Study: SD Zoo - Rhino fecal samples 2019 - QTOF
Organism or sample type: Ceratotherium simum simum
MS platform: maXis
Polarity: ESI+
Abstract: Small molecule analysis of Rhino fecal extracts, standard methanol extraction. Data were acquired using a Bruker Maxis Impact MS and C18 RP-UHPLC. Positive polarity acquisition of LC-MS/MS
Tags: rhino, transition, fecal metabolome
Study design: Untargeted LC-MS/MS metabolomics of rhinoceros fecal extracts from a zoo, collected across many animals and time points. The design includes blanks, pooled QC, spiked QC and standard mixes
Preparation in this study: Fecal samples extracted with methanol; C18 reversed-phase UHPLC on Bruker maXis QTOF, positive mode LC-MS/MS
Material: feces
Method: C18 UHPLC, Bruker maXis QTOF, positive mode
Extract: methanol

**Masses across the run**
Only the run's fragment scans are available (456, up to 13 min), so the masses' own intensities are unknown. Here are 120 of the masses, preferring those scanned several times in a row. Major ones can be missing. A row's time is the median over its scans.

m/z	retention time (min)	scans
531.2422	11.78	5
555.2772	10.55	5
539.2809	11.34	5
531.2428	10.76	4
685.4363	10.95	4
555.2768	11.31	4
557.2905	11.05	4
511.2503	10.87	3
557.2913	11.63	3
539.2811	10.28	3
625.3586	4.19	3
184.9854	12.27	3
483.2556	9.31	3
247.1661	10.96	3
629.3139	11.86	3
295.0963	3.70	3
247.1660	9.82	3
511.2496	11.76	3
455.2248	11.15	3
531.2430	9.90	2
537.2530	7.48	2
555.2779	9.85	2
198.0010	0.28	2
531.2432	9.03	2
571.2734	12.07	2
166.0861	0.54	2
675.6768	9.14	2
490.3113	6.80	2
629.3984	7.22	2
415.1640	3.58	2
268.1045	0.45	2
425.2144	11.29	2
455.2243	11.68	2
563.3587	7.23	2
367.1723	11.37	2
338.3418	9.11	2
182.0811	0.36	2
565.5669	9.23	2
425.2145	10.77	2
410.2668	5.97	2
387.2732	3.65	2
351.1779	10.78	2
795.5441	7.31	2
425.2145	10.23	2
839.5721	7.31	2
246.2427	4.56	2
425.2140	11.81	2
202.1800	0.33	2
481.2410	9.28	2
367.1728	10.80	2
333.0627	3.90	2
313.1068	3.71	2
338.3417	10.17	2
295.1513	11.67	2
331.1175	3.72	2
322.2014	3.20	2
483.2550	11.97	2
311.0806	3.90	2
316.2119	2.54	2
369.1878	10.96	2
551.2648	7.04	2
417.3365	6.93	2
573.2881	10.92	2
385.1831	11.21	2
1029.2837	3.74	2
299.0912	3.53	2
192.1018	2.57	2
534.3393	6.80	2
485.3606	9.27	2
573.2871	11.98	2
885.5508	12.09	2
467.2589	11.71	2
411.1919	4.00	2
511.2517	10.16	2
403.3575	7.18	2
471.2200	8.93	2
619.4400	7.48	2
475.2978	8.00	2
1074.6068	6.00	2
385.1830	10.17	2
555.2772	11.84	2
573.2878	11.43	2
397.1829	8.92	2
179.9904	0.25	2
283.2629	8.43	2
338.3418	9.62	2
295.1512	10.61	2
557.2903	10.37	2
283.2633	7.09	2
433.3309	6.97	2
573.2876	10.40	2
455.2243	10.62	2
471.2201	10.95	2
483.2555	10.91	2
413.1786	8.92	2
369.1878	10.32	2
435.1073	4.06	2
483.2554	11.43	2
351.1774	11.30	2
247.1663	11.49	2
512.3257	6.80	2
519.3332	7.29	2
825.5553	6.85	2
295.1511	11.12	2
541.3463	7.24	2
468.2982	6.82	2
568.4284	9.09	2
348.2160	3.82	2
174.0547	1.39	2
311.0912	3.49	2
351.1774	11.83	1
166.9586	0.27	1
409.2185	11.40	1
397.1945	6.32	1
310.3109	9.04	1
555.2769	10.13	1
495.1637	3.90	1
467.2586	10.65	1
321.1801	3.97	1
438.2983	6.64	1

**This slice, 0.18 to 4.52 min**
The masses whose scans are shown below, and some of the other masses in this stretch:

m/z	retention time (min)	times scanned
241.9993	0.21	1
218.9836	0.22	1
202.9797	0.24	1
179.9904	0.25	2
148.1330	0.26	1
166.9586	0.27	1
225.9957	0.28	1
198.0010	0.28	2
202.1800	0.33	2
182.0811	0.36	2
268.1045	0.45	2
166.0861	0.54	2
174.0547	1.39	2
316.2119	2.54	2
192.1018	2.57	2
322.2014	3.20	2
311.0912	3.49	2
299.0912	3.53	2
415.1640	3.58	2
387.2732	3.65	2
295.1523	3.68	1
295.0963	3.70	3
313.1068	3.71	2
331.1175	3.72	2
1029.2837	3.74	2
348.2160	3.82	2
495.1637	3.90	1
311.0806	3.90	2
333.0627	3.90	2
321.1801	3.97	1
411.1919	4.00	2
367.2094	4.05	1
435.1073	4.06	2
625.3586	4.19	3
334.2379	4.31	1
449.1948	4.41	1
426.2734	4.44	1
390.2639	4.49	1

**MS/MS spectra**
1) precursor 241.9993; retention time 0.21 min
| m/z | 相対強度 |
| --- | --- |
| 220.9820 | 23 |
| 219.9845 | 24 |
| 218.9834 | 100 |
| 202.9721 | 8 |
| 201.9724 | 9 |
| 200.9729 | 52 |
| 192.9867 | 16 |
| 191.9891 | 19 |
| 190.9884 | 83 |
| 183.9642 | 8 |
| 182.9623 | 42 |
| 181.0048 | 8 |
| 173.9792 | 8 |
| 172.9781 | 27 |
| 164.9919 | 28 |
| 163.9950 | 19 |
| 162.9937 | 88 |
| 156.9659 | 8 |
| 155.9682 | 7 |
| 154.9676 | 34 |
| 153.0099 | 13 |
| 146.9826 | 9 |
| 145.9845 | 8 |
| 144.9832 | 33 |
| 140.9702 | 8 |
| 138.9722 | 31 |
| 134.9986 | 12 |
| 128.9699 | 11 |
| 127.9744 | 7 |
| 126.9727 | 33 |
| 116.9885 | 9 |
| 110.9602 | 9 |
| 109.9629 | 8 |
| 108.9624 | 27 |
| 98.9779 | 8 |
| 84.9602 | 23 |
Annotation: Likely inorganic or metal-containing ion.

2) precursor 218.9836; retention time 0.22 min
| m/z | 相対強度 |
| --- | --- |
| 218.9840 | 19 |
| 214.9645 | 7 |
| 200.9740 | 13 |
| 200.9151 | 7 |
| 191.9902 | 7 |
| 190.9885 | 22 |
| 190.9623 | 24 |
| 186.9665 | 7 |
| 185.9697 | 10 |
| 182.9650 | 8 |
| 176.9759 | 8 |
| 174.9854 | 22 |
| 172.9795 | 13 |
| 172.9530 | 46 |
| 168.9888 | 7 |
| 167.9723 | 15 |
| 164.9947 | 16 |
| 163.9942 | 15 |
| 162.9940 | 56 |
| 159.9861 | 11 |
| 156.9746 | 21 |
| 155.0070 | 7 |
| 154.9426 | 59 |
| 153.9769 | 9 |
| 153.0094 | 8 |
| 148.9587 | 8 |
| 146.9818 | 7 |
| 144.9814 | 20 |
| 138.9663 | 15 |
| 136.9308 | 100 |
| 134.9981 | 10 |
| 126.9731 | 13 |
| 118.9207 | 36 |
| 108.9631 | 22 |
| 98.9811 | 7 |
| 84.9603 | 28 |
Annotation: Likely inorganic or metal-containing ion.

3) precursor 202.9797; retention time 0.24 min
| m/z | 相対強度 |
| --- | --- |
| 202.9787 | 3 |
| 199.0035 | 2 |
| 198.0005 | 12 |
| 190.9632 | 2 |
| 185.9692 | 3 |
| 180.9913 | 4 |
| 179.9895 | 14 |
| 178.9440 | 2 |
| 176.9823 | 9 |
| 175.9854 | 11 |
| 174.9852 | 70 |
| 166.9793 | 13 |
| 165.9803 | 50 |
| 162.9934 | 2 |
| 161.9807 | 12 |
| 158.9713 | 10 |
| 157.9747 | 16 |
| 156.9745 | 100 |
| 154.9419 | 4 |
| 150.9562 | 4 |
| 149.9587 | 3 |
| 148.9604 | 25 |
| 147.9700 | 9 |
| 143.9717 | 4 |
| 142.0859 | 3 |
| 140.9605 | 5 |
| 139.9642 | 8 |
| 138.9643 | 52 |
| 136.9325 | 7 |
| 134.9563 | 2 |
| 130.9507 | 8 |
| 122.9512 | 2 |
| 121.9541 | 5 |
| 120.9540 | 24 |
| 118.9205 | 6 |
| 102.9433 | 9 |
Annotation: Likely inorganic or metal-containing ion.

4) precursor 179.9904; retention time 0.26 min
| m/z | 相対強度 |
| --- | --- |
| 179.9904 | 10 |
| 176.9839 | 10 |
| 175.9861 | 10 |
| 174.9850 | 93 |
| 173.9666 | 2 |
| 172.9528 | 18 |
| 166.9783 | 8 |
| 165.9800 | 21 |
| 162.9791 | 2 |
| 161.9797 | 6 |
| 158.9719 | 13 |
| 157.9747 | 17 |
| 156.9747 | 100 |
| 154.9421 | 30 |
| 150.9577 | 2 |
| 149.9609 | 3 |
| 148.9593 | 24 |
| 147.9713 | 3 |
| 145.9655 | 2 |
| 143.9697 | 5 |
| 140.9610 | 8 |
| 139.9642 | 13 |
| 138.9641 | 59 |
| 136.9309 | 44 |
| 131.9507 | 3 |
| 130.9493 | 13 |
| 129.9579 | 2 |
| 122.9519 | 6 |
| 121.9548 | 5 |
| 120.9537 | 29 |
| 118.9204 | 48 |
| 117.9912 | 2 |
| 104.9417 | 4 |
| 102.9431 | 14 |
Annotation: Likely inorganic or metal-containing ion.

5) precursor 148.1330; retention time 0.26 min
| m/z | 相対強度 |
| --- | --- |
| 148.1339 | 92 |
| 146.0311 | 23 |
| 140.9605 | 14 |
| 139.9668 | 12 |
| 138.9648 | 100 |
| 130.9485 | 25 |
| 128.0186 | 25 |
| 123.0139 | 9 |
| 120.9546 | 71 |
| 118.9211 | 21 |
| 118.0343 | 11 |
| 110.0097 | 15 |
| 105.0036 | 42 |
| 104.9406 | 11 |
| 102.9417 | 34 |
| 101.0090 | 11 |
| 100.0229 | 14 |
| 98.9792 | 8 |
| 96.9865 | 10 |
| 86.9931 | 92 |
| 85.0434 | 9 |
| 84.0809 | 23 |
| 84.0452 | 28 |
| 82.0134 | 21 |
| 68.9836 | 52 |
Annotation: Best ion formula, uncertain: C7H18NO2+. Much of the strong signal is not assigned to this ion.

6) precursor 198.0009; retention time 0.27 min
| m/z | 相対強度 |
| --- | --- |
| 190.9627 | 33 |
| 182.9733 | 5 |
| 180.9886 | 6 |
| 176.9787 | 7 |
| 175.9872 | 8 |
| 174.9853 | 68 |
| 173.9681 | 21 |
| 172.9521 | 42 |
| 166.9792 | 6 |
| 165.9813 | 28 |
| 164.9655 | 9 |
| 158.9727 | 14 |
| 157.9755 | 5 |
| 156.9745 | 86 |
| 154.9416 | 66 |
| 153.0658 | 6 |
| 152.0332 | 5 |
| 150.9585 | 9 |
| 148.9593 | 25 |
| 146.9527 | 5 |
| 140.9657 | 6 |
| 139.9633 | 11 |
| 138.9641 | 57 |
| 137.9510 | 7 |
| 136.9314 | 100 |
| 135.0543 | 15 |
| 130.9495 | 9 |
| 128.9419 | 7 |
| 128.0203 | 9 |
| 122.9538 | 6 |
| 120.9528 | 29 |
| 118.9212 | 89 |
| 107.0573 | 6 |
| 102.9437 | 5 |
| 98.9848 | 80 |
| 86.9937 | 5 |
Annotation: Likely inorganic or metal-containing ion.

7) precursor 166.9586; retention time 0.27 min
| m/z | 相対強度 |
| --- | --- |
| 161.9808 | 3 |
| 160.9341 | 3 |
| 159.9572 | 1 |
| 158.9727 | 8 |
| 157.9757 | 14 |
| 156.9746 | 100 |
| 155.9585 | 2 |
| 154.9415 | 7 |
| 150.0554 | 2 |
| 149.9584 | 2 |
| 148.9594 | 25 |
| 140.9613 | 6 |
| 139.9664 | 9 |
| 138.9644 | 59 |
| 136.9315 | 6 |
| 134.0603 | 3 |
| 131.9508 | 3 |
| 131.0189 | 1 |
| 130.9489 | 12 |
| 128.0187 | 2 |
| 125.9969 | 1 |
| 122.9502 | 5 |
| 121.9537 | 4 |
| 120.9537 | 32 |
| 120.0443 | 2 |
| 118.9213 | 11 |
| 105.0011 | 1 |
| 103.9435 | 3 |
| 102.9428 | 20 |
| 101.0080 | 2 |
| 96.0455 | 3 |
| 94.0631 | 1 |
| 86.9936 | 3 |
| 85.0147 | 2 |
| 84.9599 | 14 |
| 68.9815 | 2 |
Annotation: Likely inorganic or metal-containing ion.

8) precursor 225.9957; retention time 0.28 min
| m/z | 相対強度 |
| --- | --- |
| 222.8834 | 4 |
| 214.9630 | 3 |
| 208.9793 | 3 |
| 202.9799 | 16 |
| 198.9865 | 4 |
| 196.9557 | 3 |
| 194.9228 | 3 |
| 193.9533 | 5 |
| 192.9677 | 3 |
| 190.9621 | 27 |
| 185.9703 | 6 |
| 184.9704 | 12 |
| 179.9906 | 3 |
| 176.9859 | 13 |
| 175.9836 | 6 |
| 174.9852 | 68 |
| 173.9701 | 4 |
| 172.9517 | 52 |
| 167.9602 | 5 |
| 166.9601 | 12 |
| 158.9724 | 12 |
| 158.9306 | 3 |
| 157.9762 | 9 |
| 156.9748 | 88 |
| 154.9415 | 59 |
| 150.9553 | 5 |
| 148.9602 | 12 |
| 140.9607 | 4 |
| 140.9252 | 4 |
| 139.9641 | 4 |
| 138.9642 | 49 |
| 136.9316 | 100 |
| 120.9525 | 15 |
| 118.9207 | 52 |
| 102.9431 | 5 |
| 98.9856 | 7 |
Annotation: Likely inorganic or metal-containing ion.

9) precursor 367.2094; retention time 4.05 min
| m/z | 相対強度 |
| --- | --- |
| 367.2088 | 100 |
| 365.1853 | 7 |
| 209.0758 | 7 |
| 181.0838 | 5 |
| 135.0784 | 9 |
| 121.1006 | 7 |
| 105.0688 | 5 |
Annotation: Best ion formula, uncertain: C18H32NaO6+. A better scan would help confirm this.
Peak assignments: 367.2088 = C18H32NaO6+ precursor; 135.0784 = C7H12NaO+; 121.1006 = C9H13+

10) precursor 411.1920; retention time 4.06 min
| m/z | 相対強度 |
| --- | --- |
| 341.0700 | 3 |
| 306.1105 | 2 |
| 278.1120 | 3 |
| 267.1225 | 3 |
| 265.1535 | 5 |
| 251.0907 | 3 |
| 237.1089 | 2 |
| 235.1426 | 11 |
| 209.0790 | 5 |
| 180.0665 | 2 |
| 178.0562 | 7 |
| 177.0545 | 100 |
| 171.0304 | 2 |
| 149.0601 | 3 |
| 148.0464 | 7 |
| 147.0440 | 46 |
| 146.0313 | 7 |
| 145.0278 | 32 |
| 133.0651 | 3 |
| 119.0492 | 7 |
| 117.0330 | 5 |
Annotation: [M+H]+ of C23H26N2O5, probably COc1cc(C=CC(=O)NCCCCNC(=O)C=Cc2ccc(O)cc2)ccc1O. Likely class: Cinnamic acids and derivatives.
Candidates for C23H26N2O5 [M+H]+, with the chance of each: COc1cc(C=CC(=O)NCCCCNC(=O)C=Cc2ccc(O)cc2)ccc1O 0.71; Coumaroyl feruloylputrescine, COc1cc(C=CC(=O)N(CCCCN)C(=O)C=Cc2ccc(O)cc2)ccc1O 0.04; other 0.25
Peak assignments: 265.1535 = C14H21N2O3+; 235.1426 = C13H19N2O2+ from *NCCCCNC(=O)C=Cc1ccc(O)cc1; 177.0545 = C10H9O3+ feruloyl acylium; 147.0440 = C9H7O2+ coumaroyl acylium; 145.0278 = C9H5O2+; 119.0492 = C8H7O+ from *C=Cc1ccc(O)cc1; 117.0330 = C8H5O+

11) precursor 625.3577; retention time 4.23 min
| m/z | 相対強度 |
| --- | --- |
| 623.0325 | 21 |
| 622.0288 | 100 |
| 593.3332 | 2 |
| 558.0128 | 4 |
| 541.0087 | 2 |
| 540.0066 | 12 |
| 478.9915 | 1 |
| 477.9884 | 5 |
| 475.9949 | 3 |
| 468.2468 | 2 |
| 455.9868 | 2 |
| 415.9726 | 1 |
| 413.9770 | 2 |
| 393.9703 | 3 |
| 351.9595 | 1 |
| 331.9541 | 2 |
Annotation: Best ion formula, uncertain: C34H49N4O7+. A better scan would help confirm this. Much of the strong signal is not assigned to this ion.

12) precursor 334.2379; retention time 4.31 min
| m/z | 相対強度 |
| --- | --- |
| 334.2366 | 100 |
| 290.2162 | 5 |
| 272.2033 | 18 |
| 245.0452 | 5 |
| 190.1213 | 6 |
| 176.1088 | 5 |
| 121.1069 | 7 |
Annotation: Best ion formula, uncertain: C20H32NO3+.

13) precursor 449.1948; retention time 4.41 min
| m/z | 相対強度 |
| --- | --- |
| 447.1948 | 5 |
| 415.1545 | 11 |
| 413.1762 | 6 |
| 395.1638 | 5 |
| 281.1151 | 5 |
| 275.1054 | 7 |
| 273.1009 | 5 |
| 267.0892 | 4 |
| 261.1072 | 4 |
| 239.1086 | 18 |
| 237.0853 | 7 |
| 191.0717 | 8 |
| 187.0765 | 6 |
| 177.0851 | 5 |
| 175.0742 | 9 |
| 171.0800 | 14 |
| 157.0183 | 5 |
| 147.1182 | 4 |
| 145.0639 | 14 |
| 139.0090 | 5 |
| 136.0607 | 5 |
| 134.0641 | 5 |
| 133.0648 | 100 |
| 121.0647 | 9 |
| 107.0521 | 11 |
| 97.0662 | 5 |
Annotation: C27H29O6+; most likely C27H28O6 as [M+H]+. No structure assigned.
Peak assignments: 415.1545 = C26H23O5+; 413.1762 = C27H25O4+ (2 H2O lost); 395.1638 = C27H23O3+ (3 H2O lost); 275.1054 = C19H15O2+; 239.1086 = C16H15O2+; 191.0717 = C11H11O3+; 187.0765 = C12H11O2+; 175.0742 = C11H11O2+; 171.0800 = C12H11O+; 147.1182 = C11H15+; 145.0639 = C10H9O+; 133.0648 = C9H9O+; 121.0647 = C8H9O+; 97.0662 = C6H9O+

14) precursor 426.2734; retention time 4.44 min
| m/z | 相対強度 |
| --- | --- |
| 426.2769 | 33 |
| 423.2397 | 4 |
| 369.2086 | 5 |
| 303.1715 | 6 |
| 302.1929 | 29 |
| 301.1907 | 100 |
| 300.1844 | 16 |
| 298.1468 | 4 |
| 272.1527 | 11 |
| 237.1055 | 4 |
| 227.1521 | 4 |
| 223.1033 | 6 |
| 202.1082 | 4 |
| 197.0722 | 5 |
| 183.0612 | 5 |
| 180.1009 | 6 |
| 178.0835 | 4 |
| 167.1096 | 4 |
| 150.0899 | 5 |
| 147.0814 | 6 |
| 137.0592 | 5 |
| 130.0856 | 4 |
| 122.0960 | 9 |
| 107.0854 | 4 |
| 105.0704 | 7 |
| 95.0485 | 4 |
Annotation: Best ion formula, uncertain: C25H36N3O3+.
Peak assignments: 426.2769 = C25H36N3O3+ precursor; 303.1715 = C17H23N2O3+; 301.1907 = C18H25N2O2+; 180.1009 = C10H14NO2+; 147.0814 = C10H11O+; 130.0856 = C6H12NO2+; 122.0960 = C8H12N+; 107.0854 = C8H11+; 105.0704 = C8H9+; 95.0485 = C6H7O+

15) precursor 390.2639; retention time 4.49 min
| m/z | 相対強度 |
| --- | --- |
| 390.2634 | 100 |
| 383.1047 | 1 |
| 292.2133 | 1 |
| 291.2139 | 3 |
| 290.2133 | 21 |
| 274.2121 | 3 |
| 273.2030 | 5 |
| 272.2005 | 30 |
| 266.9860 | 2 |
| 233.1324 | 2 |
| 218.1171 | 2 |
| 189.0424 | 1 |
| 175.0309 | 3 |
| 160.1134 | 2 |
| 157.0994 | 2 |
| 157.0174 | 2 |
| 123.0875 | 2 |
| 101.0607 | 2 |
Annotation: C23H36NO4+; most likely C23H35NO4 as [M+H]+. No structure assigned.
Peak assignments: 390.2634 = C23H36NO4+ precursor; 290.2133 = C18H28NO2+; 272.2005 = C18H26NO+; 218.1171 = C13H16NO2+; 160.1134 = C11H14N+; 101.0607 = C5H9O2+

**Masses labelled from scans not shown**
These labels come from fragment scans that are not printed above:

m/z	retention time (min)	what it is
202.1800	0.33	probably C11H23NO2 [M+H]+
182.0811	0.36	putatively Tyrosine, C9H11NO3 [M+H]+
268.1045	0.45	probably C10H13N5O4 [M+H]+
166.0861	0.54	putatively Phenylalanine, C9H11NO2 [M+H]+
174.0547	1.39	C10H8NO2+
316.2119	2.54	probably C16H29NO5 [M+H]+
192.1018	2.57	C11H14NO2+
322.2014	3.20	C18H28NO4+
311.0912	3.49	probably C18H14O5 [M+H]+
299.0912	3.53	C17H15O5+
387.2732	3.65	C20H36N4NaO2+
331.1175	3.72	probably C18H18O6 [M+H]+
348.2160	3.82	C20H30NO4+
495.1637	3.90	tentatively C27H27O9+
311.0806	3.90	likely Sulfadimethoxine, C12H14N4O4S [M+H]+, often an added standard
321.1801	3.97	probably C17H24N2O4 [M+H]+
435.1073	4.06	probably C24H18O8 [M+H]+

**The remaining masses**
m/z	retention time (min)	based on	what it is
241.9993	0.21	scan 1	probably an inorganic or metal-containing ion
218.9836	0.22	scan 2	probably an inorganic or metal-containing ion
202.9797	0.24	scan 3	probably an inorganic or metal-containing ion
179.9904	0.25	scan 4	probably an inorganic or metal-containing ion
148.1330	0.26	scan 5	tentatively C7H18NO2+ (the spectrum may be mixed)
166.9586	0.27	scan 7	probably an inorganic or metal-containing ion
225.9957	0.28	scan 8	probably an inorganic or metal-containing ion
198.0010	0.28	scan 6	probably an inorganic or metal-containing ion
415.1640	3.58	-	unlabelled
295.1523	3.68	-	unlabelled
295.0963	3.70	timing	probably [M+H-2H2O]+ of the molecule that gives 331.1175 (C18H18O6)
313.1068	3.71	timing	probably [M+H-H2O]+ of the molecule that gives 331.1175 (C18H18O6)
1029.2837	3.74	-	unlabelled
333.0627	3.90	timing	probably [M+Na]+ of the molecule that gives 311.0806 (likely Sulfadimethoxine), often an added standard
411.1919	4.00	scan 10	likely COc1cc(C=CC(=O)NCCCCNC(=O)C=Cc2ccc(O)cc2)ccc1O, C23H26N2O5 [M+H]+
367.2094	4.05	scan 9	tentatively C18H32NaO6+
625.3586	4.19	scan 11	tentatively C34H49N4O7+ (the spectrum may be mixed)
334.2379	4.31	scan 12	tentatively C20H32NO3+
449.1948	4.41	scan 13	probably C27H28O6 [M+H]+
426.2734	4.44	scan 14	tentatively C25H36N3O3+
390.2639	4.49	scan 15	probably C23H35NO4 [M+H]+

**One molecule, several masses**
- At 3.72 min, 3 masses probably come from one molecule, C18H18O6: 331.1175 [M+H]+, 313.1068 [M+H-H2O]+ and 295.0963 [M+H-2H2O]+.
- At 3.90 min, 2 masses probably come from one molecule, likely Sulfadimethoxine (C12H14N4O4S), often an added standard: 311.0806 [M+H]+ and 333.0627 [M+Na]+.